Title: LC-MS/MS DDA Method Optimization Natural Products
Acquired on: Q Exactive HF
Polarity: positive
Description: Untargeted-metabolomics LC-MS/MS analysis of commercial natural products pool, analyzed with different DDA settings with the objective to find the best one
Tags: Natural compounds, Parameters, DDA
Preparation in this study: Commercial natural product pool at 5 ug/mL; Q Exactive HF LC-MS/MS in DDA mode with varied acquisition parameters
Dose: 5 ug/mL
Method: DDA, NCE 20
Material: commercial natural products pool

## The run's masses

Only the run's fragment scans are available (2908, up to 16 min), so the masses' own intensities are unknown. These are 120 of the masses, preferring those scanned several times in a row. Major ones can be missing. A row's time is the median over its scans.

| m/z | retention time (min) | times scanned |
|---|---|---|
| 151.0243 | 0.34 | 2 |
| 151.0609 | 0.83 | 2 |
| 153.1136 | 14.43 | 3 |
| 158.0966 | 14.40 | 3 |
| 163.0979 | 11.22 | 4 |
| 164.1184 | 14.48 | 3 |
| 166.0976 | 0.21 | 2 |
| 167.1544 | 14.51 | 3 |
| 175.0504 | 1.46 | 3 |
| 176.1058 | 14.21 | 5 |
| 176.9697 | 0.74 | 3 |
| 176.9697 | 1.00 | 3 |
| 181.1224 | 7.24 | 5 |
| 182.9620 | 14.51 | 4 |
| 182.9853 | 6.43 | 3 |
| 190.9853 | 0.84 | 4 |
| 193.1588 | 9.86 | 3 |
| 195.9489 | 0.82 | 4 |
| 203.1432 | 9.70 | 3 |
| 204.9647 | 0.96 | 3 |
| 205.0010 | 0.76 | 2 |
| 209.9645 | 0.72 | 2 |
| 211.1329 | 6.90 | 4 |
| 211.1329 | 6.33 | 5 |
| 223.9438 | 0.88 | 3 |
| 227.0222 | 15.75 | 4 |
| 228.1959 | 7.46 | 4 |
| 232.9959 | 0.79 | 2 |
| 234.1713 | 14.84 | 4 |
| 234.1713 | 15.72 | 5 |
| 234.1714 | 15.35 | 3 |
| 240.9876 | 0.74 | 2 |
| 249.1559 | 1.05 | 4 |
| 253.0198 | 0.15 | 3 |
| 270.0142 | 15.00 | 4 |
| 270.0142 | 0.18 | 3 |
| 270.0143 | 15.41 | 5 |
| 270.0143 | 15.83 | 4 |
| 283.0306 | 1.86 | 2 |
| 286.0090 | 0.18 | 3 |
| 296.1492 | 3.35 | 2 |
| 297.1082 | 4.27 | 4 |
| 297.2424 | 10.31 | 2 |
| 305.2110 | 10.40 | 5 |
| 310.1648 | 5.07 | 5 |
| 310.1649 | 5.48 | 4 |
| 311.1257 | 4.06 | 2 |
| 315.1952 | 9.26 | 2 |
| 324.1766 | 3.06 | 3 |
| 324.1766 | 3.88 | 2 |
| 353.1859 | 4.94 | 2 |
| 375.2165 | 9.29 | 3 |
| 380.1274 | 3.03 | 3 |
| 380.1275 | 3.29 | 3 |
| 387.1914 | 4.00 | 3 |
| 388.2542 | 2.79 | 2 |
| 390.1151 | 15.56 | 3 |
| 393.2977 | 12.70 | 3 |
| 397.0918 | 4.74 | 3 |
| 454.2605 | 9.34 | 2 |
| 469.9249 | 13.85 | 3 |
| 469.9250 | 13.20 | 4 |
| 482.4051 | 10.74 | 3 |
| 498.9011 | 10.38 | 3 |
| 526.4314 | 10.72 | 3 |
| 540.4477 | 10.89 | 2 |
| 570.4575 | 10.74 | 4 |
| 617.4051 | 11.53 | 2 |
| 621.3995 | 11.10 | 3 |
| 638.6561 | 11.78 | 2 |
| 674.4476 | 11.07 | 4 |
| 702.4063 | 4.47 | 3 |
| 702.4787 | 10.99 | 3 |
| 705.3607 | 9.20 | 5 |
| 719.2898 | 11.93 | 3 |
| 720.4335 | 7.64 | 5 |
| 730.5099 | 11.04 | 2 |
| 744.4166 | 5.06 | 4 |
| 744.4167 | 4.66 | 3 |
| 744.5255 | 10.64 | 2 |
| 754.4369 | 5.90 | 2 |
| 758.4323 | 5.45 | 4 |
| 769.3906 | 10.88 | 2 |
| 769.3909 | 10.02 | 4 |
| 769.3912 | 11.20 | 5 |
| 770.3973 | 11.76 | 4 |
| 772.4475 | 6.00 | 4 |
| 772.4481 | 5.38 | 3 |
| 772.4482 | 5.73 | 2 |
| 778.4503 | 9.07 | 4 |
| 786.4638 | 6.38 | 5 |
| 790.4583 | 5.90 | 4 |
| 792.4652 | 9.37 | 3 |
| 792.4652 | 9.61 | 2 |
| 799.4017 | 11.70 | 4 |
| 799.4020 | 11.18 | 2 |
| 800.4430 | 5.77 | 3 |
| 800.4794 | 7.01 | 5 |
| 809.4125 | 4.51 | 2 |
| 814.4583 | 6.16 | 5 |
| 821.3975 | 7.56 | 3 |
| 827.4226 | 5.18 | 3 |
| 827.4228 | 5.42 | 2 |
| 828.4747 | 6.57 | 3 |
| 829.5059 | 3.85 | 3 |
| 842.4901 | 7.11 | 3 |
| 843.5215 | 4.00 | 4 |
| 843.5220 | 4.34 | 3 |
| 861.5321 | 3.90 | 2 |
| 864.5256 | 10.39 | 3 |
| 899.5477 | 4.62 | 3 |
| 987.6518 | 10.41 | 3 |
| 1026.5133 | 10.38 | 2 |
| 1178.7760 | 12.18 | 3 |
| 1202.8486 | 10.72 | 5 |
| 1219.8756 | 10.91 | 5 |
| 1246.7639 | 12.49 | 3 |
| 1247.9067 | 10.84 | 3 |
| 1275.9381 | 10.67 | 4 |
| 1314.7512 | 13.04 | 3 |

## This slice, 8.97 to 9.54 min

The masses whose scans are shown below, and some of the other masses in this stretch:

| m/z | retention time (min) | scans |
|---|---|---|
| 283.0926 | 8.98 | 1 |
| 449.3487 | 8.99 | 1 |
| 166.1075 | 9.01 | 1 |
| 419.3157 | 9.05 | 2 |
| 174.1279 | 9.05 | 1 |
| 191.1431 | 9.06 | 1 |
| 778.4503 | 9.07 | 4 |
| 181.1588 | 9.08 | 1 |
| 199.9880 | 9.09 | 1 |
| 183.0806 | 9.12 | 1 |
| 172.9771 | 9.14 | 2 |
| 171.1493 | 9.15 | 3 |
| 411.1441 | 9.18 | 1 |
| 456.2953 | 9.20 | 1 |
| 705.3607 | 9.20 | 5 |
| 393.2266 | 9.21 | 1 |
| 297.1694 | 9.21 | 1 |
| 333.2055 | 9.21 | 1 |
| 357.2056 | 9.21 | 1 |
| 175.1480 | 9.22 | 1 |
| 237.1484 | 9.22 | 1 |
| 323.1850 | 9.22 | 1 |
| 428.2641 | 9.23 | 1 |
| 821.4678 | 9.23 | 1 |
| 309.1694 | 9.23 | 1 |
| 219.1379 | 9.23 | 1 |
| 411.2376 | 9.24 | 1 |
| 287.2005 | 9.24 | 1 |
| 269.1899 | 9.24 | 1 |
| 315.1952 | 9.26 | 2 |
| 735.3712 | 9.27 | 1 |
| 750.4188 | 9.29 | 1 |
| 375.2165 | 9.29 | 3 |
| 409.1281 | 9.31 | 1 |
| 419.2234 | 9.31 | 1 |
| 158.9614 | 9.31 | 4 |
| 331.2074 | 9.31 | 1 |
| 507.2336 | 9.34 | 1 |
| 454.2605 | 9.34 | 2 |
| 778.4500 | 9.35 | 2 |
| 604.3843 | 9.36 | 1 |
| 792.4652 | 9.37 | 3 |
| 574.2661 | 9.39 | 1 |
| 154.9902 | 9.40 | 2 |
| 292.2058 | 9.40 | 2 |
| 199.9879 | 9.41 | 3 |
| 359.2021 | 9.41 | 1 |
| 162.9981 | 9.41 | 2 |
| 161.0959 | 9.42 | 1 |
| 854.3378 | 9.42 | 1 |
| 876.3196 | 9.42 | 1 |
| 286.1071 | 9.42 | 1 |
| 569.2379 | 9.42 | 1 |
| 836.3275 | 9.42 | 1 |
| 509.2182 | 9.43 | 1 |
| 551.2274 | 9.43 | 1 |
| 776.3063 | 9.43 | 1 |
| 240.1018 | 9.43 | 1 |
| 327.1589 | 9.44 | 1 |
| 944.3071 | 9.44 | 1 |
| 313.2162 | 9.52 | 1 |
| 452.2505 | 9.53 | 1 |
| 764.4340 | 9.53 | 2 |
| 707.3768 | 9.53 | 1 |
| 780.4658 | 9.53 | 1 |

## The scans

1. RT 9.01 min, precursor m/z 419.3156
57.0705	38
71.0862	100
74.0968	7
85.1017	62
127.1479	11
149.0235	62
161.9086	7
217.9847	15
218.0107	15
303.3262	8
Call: Ion C26H43O4+, likely [M+H]+ of C26H42O4; structure open. Likely class: Benzene and substituted derivatives.
Peak formulas, by exact mass:
  149.0235 C8H5O3+
  127.1479 C9H19+
  85.1017 C6H13+
  71.0862 C5H11+
  57.0705 C4H9+

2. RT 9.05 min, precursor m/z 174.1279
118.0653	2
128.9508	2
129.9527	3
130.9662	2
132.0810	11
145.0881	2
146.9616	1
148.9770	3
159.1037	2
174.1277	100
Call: Tentatively 2,2,4-Trimethyl-1,2-dihydroquinoline, CC1=CC(C)(C)Nc2ccccc21 or a related isomer (C12H15N, [M+H]+).
Peak formulas, by exact mass:
  174.1277 C12H16N+ precursor
  159.1037 C11H13N+•
  145.0881 C10H11N+•
  132.0810 C9H10N+ (C3H6 lost)
  118.0653 C8H8N+ (C4H8 lost)
Chance of each structure for C12H15N [M+H]+:
  2,2,4-Trimethyl-1,2-dihydroquinoline, CC1=CC(C)(C)Nc2ccccc21, p=0.36
  none of these, p=0.64

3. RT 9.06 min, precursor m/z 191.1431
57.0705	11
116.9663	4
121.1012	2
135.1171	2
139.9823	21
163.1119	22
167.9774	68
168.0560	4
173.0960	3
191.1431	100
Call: The ion is C13H19O+. This scan alone may not settle the call.

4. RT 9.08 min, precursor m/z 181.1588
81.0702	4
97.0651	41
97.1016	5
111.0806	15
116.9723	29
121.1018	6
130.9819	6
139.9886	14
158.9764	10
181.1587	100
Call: The ion is C12H21O+. Likely class: Organooxygen compounds.
Peak formulas, by exact mass:
  181.1587 C12H21O+ precursor
  121.1018 C9H13+ (C3H8O lost)
  111.0806 C7H11O+ (C5H10 lost)
  97.1016 C7H13+ (C5H8O lost)
  97.0651 C6H9O+ (C6H12 lost)
  81.0702 C6H9+

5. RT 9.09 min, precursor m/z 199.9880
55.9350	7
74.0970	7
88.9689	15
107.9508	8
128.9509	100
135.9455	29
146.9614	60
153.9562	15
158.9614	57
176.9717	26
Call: Likely inorganic or metal-containing ion.

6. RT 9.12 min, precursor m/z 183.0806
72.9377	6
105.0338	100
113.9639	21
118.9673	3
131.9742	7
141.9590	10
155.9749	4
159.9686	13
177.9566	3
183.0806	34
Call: Benzophenone, O=C(c1ccccc1)c1ccccc1; C13H10O, [M+H]+. No standard was run. Likely class: Benzene and substituted derivatives.
Peak formulas, by exact mass:
  183.0806 C13H11O+ precursor
  105.0338 C7H5O+ benzoyl
Chance of each structure for C13H10O [M+H]+:
  Benzophenone, O=C(c1ccccc1)c1ccccc1, p=0.92
  none of these, p=0.08

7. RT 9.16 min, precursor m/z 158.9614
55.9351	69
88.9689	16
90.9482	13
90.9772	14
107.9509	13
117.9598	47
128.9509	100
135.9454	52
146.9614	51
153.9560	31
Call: Likely salt cluster ion.

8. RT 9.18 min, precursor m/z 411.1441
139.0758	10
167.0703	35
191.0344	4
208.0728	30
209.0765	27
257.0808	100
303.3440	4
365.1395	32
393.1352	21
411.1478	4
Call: Ion C23H23O7+, likely [M+H]+ of C23H22O7; structure open.
Peak formulas, by exact mass:
  411.1478 C23H23O7+ precursor
  365.1395 C22H21O5+ (CH2O2 lost)
  257.0808 C15H13O4+
  208.0728 C11H12O4+•
  191.0344 C10H7O4+
  167.0703 C9H11O3+
  139.0758 C8H11O2+
Chance of each structure for C23H22O7 [M+H]+:
  Tephrosin, COc1cc2c(cc1OC)C1(O)C(=O)c3ccc4c(c3OC1CO2)C=CC(C)(C)O4, p=0.28
  alpha-Toxicarol, COc1cc2c(cc1OC)C1C(=O)c3c(O)cc4c(c3OC1CO2)C=CC(C)(C)O4, p=0.12
  [IIN-based: Match], C=C(C)C1Cc2c(ccc3c2OC2COc4cc(OC)c(OC)cc4C2(O)C3=O)O1, p=0.09
  COc1cc2c(cc1OC)C1C(=O)c3ccc4c(c3OC1C(O)O2)C=CC(C)(C)O4, p=0.08
  Sarcolobine, COc1cc2c(cc1OC)C1(O)C(=O)c3ccc4c(c3OC1CO2)C1C(O4)C1(C)C, p=0.07
  none of these, p=0.36

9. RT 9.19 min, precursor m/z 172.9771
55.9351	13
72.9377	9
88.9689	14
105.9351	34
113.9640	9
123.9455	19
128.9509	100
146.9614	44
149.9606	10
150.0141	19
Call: Likely inorganic or metal-containing ion.

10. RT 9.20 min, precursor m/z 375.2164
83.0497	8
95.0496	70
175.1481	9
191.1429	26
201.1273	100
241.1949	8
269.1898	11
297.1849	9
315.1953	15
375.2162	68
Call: The ion is C22H31O5+. Likely class: Prenol lipids.
Peak formulas, by exact mass:
  375.2162 C22H31O5+ precursor
  315.1953 C20H27O3+ (C2H4O2 lost)
  297.1849 C20H25O2+ (C2H6O3 lost)
  269.1898 C19H25O+
  241.1949 C18H25+
  201.1273 C14H17O+
  191.1429 C13H19O+
  175.1481 C13H19+
  95.0496 C6H7O+
  83.0497 C5H7O+

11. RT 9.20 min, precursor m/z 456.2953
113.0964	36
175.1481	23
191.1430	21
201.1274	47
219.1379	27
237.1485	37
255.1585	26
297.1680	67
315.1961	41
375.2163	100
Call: Tentatively C=CC1(C)CC(=O)C2(O)C(C)(O1)C(OC(=O)CCC)C(O)C1C(C)(C)CCC(O)C12C or a related isomer (C24H38O7, [M+NH4]+). Likely class: Prenol lipids.
Peak formulas, by exact mass:
  375.2163 C22H31O5+
  255.1585 C14H23O4+
  237.1485 C14H21O3+
  219.1379 C14H19O2+
  201.1274 C14H17O+
  191.1430 C13H19O+
  175.1481 C13H19+
  113.0964 C7H13O+

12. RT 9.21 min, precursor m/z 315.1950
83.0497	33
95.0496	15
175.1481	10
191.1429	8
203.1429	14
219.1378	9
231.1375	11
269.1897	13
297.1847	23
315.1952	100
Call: The ion is C20H27O3+.
Peak formulas, by exact mass:
  315.1952 C20H27O3+ precursor
  297.1847 C20H25O2+ (H2O lost)
  269.1897 C19H25O+ (CH2O2 lost)
  231.1375 C15H19O2+ (C5H8O lost)
  219.1378 C14H19O2+ (C6H8O lost)
  203.1429 C14H19O+
  191.1429 C13H19O+
  175.1481 C13H19+
  95.0496 C6H7O+
  83.0497 C5H7O+

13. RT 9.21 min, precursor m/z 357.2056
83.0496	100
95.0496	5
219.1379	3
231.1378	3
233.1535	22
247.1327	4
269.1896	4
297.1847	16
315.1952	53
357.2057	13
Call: The ion is C22H29O4+.
Peak formulas, by exact mass:
  357.2057 C22H29O4+ precursor
  315.1952 C20H27O3+ (C2H2O lost)
  297.1847 C20H25O2+ (C2H4O2 lost)
  233.1535 C15H21O2+
  95.0496 C6H7O+
  83.0496 C5H7O+

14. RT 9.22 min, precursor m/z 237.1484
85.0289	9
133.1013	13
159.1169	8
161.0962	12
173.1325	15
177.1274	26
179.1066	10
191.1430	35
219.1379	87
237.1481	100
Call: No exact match. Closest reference: Terrecyclic Acid, C=C1C(=O)CC2C3CCC(C(=O)O)C12CC3(C)C ([M+H]+ 249.1485), shifted by -12.0000 (-C). Ion C14H21O3+, neutral C14H20O3. The link is tentative.
Peak formulas, by exact mass:
  237.1481 C14H21O3+ precursor
  219.1379 C14H19O2+ (H2O lost)
  191.1430 C13H19O+ (CH2O2 lost)
  177.1274 C12H17O+ (C2H4O2 lost)
  173.1325 C13H17+ (CH2O2 + H2O lost)
  161.0962 C11H13O+ (C3H8O2 lost)
  159.1169 C12H15+ (C2H6O3 lost)
  133.1013 C10H13+

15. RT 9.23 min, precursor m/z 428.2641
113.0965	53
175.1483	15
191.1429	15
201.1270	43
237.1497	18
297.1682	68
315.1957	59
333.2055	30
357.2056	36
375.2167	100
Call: Tentatively Forskolin, C=CC1(C)CC(=O)C2(O)C(C)(O1)C(OC(C)=O)C(O)C1C(C)(C)CCC(O)C12C or a related isomer (C22H34O7, [M+NH4]+). Likely class: Prenol lipids.
Peak formulas, by exact mass:
  375.2167 C22H31O5+ (2 H2O + NH3 lost)
  357.2056 C22H29O4+
  333.2055 C20H29O4+
  315.1957 C20H27O3+
  237.1497 C14H21O3+
  201.1270 C14H17O+
  191.1429 C13H19O+
  175.1483 C13H19+
  113.0965 C7H13O+
Chance of each structure for C22H34O7 [M+NH4]+:
  Forskolin, C=CC1(C)CC(=O)C2(O)C(C)(O1)C(OC(C)=O)C(O)C1C(C)(C)CCC(O)C12C, p=0.18
  Isoforskolin, C=CC1(C)CC(=O)C2(O)C(C)(O1)C(O)C(OC(C)=O)C1C(C)(C)CCC(O)C12C, p=0.05
  C=CC1(C)CC(=O)C2(O)C3(C)C(O)CCC(C)(C)C3C(O)C(O)(C(C)=O)C2(C)O1, p=0.03
  none of these, p=0.74

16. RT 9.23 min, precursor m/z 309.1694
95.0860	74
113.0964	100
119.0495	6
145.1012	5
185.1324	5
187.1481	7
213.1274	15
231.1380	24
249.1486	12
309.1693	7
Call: Tentative composition C17H25O5+.
Peak formulas, by exact mass:
  309.1693 C17H25O5+ precursor
  249.1486 C15H21O3+ (C2H4O2 lost)
  231.1380 C15H19O2+ (C2H6O3 lost)
  213.1274 C15H17O+
  187.1481 C14H19+
  185.1324 C14H17+
  145.1012 C11H13+
  119.0495 C8H7O+
  113.0964 C7H13O+
  95.0860 C7H11+

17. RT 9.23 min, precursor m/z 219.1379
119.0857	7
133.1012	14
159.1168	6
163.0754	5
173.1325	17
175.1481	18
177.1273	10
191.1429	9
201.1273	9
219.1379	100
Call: Comes out with scan 14, and together they fit one molecule, C14H20O3, as [M+H]+ there and [M+H-H2O]+ here. The ion is then C14H19O2+.
Peak formulas, by exact mass:
  219.1379 C14H19O2+ precursor
  201.1273 C14H17O+ (H2O lost)
  191.1429 C13H19O+ (CO lost)
  177.1273 C12H17O+ (C2H2O lost)
  175.1481 C13H19+ (CO2 lost)
  173.1325 C13H17+ (CH2O2 lost)
  163.0754 C10H11O2+ (C4H8 lost)
  159.1168 C12H15+ (C2H4O2 lost)
  133.1012 C10H13+ (C4H6O2 lost)
  119.0857 C9H11+

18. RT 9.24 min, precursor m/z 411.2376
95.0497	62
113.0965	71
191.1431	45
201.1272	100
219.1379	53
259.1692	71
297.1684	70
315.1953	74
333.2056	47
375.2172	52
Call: Elutes with scan 15, and together they fit one molecule, C22H34O7, as [M+NH4]+ there and [M+H]+ here. So this ion is probably C22H35O7+.
Peak formulas, by exact mass:
  375.2172 C22H31O5+ (2 H2O lost)
  333.2056 C20H29O4+ (C2H6O3 lost)
  315.1953 C20H27O3+
  259.1692 C17H23O2+
  219.1379 C14H19O2+
  201.1272 C14H17O+
  191.1431 C13H19O+
  113.0965 C7H13O+
  95.0497 C6H7O+

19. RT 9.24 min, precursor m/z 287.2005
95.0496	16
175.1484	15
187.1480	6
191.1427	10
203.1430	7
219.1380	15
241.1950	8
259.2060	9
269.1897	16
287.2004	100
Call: The ion is C19H27O2+.
Peak formulas, by exact mass:
  287.2004 C19H27O2+ precursor
  269.1897 C19H25O+ (H2O lost)
  259.2060 C18H27O+ (CO lost)
  241.1950 C18H25+ (CH2O2 lost)
  219.1380 C14H19O2+ (C5H8 lost)
  203.1430 C14H19O+ (C5H8O lost)
  191.1427 C13H19O+ (C6H8O lost)
  187.1480 C14H19+
  175.1484 C13H19+
  95.0496 C6H7O+

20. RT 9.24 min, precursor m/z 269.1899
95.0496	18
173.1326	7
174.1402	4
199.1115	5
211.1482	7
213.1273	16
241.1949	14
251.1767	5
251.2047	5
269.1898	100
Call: The ion is C19H25O+.
Peak formulas, by exact mass:
  269.1898 C19H25O+ precursor
  241.1949 C18H25+ (CO lost)
  213.1273 C15H17O+ (C4H8 lost)
  211.1482 C16H19+ (C3H6O lost)
  199.1115 C14H15O+ (C5H10 lost)
  174.1402 C13H18+•
  173.1326 C13H17+ (C6H8O lost)
  95.0496 C6H7O+

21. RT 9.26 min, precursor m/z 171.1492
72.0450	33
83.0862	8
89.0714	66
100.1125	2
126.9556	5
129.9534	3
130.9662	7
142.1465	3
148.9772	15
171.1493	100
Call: Ion C9H19N2O+, likely [M+H]+ of C9H18N2O; structure open.
Peak formulas, by exact mass:
  171.1493 C9H19N2O+ precursor
  89.0714 C3H9N2O+ (C6H10 lost)
  83.0862 C6H11+ (C3H8N2O lost)
  72.0450 C3H6NO+ (C6H13N lost)
Chance of each structure for C9H18N2O [M+H]+:
  3-Cyclohexyl-1,1-dimethylurea, CN(C)C(=O)NC1CCCCC1, p=0.49
  none of these, p=0.51

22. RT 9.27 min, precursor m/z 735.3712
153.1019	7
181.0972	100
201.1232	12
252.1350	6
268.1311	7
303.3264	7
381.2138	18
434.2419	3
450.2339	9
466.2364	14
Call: Ion C38H51N6O9+, likely [M+H]+ of C38H50N6O9; structure open. Likely class: Peptidomimetics.
Peak formulas, by exact mass:
  450.2339 C21H32N5O6+
  381.2138 C18H29N4O5+
  252.1350 C12H18N3O3+
  201.1232 C9H17N2O3+
  181.0972 C9H13N2O2+
  153.1019 C8H13N2O+

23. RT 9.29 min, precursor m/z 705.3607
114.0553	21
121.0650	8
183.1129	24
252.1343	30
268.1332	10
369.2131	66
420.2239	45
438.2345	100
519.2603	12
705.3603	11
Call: [M+H]+ of C37H48N6O8; probably Antibiotic A-54556B, CC=CC=CC=CC(=O)NC(Cc1ccccc1)C(=O)NC1COC(=O)C2CCCN2C(=O)C(C)NC(=O)C(C)N(C)C(=O)C2CCCN2C1=O or a near isomer. Likely class: Peptidomimetics.
Peak formulas, by exact mass:
  705.3603 C37H49N6O8+ precursor
  519.2603 C29H35N4O5+
  438.2345 C20H32N5O6+
  420.2239 C20H30N5O5+
  369.2131 C17H29N4O5+
  268.1332 C17H18NO2+
  252.1343 C12H18N3O3+
  183.1129 C9H15N2O2+
  121.0650 C8H9O+
  114.0553 C5H8NO2+

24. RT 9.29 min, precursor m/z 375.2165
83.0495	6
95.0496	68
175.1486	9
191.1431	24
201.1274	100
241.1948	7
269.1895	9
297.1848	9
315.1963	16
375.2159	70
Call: Elutes with scan 15, and together they fit one molecule, C22H34O7, as [M+NH4]+ there and [M+H-2H2O]+ here. That would make the ion C22H31O5+.
Peak formulas, by exact mass:
  375.2159 C22H31O5+ precursor
  315.1963 C20H27O3+ (C2H4O2 lost)
  297.1848 C20H25O2+ (C2H6O3 lost)
  269.1895 C19H25O+
  241.1948 C18H25+
  201.1274 C14H17O+
  191.1431 C13H19O+
  175.1486 C13H19+
  95.0496 C6H7O+
  83.0495 C5H7O+

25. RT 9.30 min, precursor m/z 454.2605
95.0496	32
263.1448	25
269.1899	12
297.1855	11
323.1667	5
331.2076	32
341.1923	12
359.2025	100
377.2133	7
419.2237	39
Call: Precursor loses H2O + NH3 to 419.2237. By mass alone: 95.0496 C6H7O+. No confident formula. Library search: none.

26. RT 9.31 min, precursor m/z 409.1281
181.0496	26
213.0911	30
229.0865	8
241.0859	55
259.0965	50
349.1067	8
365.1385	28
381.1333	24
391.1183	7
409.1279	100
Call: The ion is C23H21O7+.
Peak formulas, by exact mass:
  409.1279 C23H21O7+ precursor
  391.1183 C23H19O6+ (H2O lost)
  381.1333 C22H21O6+ (CO lost)
  365.1385 C22H21O5+ (CO2 lost)
  349.1067 C21H17O5+ (C2H4O2 lost)
  259.0965 C15H15O4+
  241.0859 C15H13O3+
  229.0865 C14H13O3+
  213.0911 C14H13O2+
  181.0496 C9H9O4+

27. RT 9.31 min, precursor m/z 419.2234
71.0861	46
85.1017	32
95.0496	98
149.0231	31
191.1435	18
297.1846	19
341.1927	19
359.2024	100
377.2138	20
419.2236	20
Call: Precursor loses C2H2O to 377.2138, C2H4O2 to 359.2024. By mass alone: 149.0231 C8H5O3+, 95.0496 C6H7O+, 85.1017 C6H13+. Possible markers: 149.0231 (phthalate). No confident formula. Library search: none.

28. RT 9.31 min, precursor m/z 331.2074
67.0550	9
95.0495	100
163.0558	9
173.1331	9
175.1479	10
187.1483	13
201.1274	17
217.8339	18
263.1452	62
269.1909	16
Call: Precursor loses C5H8 to 263.1452. By mass alone: 173.1331 C13H17+, 95.0495 C6H7O+. No confident formula. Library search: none.

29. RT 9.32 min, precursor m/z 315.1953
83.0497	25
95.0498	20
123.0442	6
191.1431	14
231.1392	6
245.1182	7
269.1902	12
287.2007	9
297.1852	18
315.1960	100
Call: The ion is C20H27O3+. Likely class: Prenol lipids.
Peak formulas, by exact mass:
  315.1960 C20H27O3+ precursor
  297.1852 C20H25O2+ (H2O lost)
  287.2007 C19H27O2+ (CO lost)
  269.1902 C19H25O+ (CH2O2 lost)
  245.1182 C15H17O3+ (C5H10 lost)
  191.1431 C13H19O+
  123.0442 C7H7O2+
  95.0498 C6H7O+
  83.0497 C5H7O+

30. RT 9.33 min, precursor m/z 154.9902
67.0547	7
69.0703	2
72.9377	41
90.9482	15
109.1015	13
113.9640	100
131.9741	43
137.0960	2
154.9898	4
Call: Likely inorganic or metal-containing ion.

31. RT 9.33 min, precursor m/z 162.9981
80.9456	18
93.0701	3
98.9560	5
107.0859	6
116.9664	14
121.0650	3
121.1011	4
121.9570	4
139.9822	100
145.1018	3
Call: Likely inorganic or metal-containing ion.

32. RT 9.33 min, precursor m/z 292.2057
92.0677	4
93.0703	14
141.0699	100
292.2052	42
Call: The ion is C21H26N+. Likely class: Naphthalenes.
Peak formulas, by exact mass:
  292.2052 C21H26N+ precursor
  141.0699 C11H9+
  93.0703 C7H9+

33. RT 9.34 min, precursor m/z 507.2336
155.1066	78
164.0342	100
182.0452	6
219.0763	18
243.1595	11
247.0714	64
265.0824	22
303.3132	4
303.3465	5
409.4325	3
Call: Ion C25H35N2O9+, likely [M+H]+ of C25H34N2O9; structure open.
Peak formulas, by exact mass:
  265.0824 C12H13N2O5+
  247.0714 C12H11N2O4+
  243.1595 C13H23O4+
  219.0763 C11H11N2O3+
  182.0452 C8H8NO4+
  164.0342 C8H6NO3+
  155.1066 C9H15O2+
Chance of each structure for C25H34N2O9 [M+H]+:
  Antimycin A4a, CCCCC1C(=O)OC(C)C(NC(=O)c2cccc(NC=O)c2O)C(=O)OC(C)C1OC(=O)C(C)C, p=0.12
  Antimycin A4, CCCCC1C(=O)OC(C)C(NC(=O)c2cccc(NC=O)c2O)C(=O)OC(C)C1OC(=O)CCC, p=0.11
  none of these, p=0.77

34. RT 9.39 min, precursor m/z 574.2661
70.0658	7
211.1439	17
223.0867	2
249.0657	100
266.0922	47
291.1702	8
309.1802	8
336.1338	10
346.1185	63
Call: Tentative composition C31H36N5O6+.
Peak formulas, by exact mass:
  346.1185 C20H16N3O3+
  336.1338 C19H18N3O3+
  291.1702 C16H23N2O3+
  266.0922 C15H12N3O2+
  249.0657 C15H9N2O2+
  211.1439 C11H19N2O2+
  70.0658 C4H8N+

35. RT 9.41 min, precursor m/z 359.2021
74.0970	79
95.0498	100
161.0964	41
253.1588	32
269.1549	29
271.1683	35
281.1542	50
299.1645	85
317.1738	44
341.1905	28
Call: By mass alone: 74.0970 C4H12N+. No confident formula. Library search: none.

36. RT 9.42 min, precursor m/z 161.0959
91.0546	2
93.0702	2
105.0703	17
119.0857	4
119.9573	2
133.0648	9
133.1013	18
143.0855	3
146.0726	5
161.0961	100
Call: The ion is C11H13O+.
Peak formulas, by exact mass:
  161.0961 C11H13O+ precursor
  146.0726 C10H10O+•
  143.0855 C11H11+ (H2O lost)
  133.1013 C10H13+ (CO lost)
  133.0648 C9H9O+ (C2H4 lost)
  119.0857 C9H11+ (C2H2O lost)
  105.0703 C8H9+ (C3H4O lost)
  93.0702 C7H9+ (C4H4O lost)
  91.0546 C7H7+ (C4H6O lost)

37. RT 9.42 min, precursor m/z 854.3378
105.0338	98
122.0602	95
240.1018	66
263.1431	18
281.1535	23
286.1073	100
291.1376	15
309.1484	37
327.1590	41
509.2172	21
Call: Neutral formula C47H51NO14 ([M+H]+); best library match Paclitaxel, SMILES C1(OC(=O)C(O)C(NC(=O)c2ccccc2)c2ccccc2)CC2(O)C(OC(=O)c3ccccc3)C3C4(OC(C)=O)COC4CC(O)C3(C)C(=O)C(OC(C)=O)C(=C1C)C2(C)C. The spectrum does not separate it from Taxol (CC(=O)OC1=C2C(C)C(OC(=O)C(O)C(NC(=O)c3ccccc3)c3ccccc3)CC(O)(C(OC(=O)c3ccccc3)C3C4(OC(C)=O)COC4CC(O)C3(C)C1=O)C2(C)C). Compound class: Lipids and lipid-like molecules > Prenol lipids.
Peak formulas, by exact mass:
  509.2172 C29H33O8+
  327.1590 C20H23O4+
  309.1484 C20H21O3+
  291.1376 C20H19O2+
  286.1073 C16H16NO4+
  281.1535 C19H21O2+
  263.1431 C19H19O+
  240.1018 C15H14NO2+
  122.0602 C7H8NO+
  105.0338 C7H5O+

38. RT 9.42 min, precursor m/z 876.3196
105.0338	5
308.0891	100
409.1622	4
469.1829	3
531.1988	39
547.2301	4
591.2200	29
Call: Comes out with scan 37, and together they fit one molecule, C47H51NO14, as [M+H]+ there and [M+Na]+ here. Formula C47H51NO14, ion [M+Na]+. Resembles Paclitaxel (CC(=O)OC1C(=O)C2(C)C(O)CC3OCC3(OC(C)=O)C2C(OC(=O)c2ccccc2)C2(O)CC(OC(=O)C(O)C(NC(=O)c3ccccc3)c3ccccc3)C(C)=C1C2(C)C) but not peak for peak; possibly an isomer. Could also be Taxol (CC(=O)OC1=C2C(C)C(OC(=O)C(O)C(NC(=O)c3ccccc3)c3ccccc3)CC(O)(C(OC(=O)c3ccccc3)C3C4(OC(C)=O)COC4CC(O)C3(C)C1=O)C2(C)C). Compound class: Prenol lipids.
Peak formulas, by exact mass:
  591.2200 C31H36NaO10+
  547.2301 C30H36NaO8+
  531.1988 C29H32NaO8+
  409.1622 C22H26NaO6+
  308.0891 C16H15NNaO4+
  105.0338 C7H5O+

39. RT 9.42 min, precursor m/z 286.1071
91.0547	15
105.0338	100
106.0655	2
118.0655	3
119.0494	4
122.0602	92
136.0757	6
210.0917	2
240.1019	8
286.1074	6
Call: [M+H]+, C16H15NO4, O=C(NC(c1ccccc1)C(O)C(=O)O)c1ccccc1, N-Benzoyl-(2R,3S)-3-phenylisoserine [level 2]. Belongs to Benzenoids > Benzene and substituted derivatives.
Peak formulas, by exact mass:
  286.1074 C16H16NO4+ precursor
  240.1019 C15H14NO2+ (CH2O2 lost)
  210.0917 C14H12NO+ (C2H4O3 lost)
  136.0757 C8H10NO+
  122.0602 C7H8NO+
  119.0494 C8H7O+
  118.0655 C8H8N+
  106.0655 C7H8N+
  105.0338 C7H5O+ benzoyl
  91.0547 C7H7+ benzyl/tropylium

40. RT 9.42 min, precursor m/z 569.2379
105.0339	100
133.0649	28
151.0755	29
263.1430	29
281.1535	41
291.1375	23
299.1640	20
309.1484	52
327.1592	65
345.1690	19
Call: The ion is C31H37O10+. Likely class: Prenol lipids.
Peak formulas, by exact mass:
  345.1690 C20H25O5+
  327.1592 C20H23O4+
  309.1484 C20H21O3+
  299.1640 C19H23O3+
  291.1375 C20H19O2+
  281.1535 C19H21O2+
  263.1430 C19H19O+
  151.0755 C9H11O2+
  133.0649 C9H9O+
  105.0339 C7H5O+

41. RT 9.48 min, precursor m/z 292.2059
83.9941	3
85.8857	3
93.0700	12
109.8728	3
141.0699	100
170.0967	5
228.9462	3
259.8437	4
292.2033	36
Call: The ion is C21H26N+. Likely class: Naphthalenes.
Peak formulas, by exact mass:
  292.2033 C21H26N+ precursor
  170.0967 C12H12N+
  141.0699 C11H9+
  93.0700 C7H9+

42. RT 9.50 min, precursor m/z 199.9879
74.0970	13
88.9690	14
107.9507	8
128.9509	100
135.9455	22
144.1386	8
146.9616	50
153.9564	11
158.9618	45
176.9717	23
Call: Likely inorganic or metal-containing ion.

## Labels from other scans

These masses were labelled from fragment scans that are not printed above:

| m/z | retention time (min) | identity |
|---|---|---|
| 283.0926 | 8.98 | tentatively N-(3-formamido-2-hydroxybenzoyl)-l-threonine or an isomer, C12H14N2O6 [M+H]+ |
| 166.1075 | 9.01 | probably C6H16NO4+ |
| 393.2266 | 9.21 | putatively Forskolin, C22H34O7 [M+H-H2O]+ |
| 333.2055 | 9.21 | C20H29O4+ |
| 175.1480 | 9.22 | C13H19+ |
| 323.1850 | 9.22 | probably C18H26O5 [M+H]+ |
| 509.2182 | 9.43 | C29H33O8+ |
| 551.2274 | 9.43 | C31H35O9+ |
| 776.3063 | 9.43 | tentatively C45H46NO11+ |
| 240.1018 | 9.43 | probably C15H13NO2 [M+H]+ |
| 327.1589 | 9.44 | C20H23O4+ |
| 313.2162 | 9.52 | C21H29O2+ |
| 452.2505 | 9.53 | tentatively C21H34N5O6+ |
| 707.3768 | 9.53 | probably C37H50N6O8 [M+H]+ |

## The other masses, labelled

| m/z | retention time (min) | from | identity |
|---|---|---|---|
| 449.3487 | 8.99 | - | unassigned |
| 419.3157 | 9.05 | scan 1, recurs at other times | probably C26H42O4 [M+H]+ (perhaps background, or a peak's tail) |
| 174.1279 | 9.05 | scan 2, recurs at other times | tentatively 2,2,4-Trimethyl-1,2-dihydroquinoline or an isomer, C12H15N [M+H]+, usually a lab contaminant (perhaps background, or a peak's tail) |
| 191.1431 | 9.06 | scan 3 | probably C13H19O+ |
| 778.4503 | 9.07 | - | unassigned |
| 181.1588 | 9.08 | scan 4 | C12H21O+ |
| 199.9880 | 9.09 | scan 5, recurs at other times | probably an inorganic or metal-containing ion (perhaps background, or a peak's tail) |
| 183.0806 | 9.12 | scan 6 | Benzophenone, C13H10O [M+H]+, usually a lab contaminant |
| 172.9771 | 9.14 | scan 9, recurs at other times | probably an inorganic or metal-containing ion (perhaps background, or a peak's tail) |
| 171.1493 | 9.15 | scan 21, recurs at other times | probably C9H18N2O [M+H]+ (perhaps background, or a peak's tail) |
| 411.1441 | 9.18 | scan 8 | probably C23H22O7 [M+H]+ |
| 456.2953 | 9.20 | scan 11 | tentatively C=CC1(C)CC(=O)C2(O)C(C)(O1)C(OC(=O)CCC)C(O)C1C(C)(C)CCC(O)C12C or an isomer, C24H38O7 [M+NH4]+ |
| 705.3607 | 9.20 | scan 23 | likely Antibiotic A-54556B or an isomer, C37H48N6O8 [M+H]+ |
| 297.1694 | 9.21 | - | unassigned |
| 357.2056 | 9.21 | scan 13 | C22H29O4+ |
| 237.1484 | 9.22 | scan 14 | probably C14H20O3 [M+H]+ |
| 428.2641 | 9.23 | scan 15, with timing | probably [M+NH4]+ of the molecule that gives 393.2266 (putatively Forskolin) |
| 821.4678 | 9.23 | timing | probably [2M+H]+ of the molecule that gives 393.2266 (putatively Forskolin) |
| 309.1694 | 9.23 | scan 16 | tentatively C17H25O5+ |
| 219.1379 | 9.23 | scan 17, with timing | probably [M+H-H2O]+ of the molecule that gives 237.1484 (C14H20O3) |
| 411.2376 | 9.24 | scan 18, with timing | probably [M+H]+ of the molecule that gives 393.2266 (putatively Forskolin) |
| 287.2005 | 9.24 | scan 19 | C19H27O2+ |
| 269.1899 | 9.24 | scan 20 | C19H25O+ |
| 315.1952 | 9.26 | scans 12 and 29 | C20H27O3+ |
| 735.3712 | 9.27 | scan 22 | probably C38H50N6O9 [M+H]+ |
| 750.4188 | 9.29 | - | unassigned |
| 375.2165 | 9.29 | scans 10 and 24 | C22H31O5+ |
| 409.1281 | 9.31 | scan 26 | C23H21O7+ |
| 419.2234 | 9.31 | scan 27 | unassigned |
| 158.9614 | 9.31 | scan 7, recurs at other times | probably a salt cluster ion (perhaps background, or a peak's tail) |
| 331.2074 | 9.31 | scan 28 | unassigned |
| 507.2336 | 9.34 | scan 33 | probably C25H34N2O9 [M+H]+ |
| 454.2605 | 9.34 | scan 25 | unassigned |
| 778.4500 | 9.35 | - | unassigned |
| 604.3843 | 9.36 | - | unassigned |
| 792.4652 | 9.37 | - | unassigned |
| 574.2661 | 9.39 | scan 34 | tentatively C31H36N5O6+ |
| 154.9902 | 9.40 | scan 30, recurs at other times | probably an inorganic or metal-containing ion (perhaps background, or a peak's tail) |
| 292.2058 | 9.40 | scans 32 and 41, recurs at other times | C21H26N+ (perhaps background, or a peak's tail) |
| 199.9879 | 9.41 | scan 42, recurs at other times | probably an inorganic or metal-containing ion (perhaps background, or a peak's tail) |
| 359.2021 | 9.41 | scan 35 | unassigned |
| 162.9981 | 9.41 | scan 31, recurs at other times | probably an inorganic or metal-containing ion (perhaps background, or a peak's tail) |
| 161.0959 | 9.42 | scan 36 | C11H13O+ |
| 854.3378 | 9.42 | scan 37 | putatively Paclitaxel or an isomer, C47H51NO14 [M+H]+ |
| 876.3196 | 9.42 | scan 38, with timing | probably [M+Na]+ of the molecule that gives 854.3378 (putatively Paclitaxel or an isomer) |
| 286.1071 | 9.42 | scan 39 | putatively N-Benzoyl-(2R,3S)-3-phenylisoserine, C16H15NO4 [M+H]+ |
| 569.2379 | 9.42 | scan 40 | C31H37O10+ |
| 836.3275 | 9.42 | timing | probably [M+H-H2O]+ of the molecule that gives 854.3378 (putatively Paclitaxel or an isomer) |
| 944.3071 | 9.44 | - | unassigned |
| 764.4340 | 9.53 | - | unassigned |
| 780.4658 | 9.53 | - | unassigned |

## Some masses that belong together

- At 9.21 min, 4 masses probably come from one molecule, putatively Forskolin (C22H34O7): 393.2266 [M+H-H2O]+, 411.2376 [M+H]+, 428.2641 [M+NH4]+ and 821.4678 [2M+H]+.
- At 9.22 min, 2 masses probably come from one molecule, C14H20O3: 237.1484 [M+H]+ and 219.1379 [M+H-H2O]+.
- At 9.42 min, 3 masses probably come from one molecule, putatively Paclitaxel or an isomer (C47H51NO14): 854.3378 [M+H]+, 876.3196 [M+Na]+ and 836.3275 [M+H-H2O]+.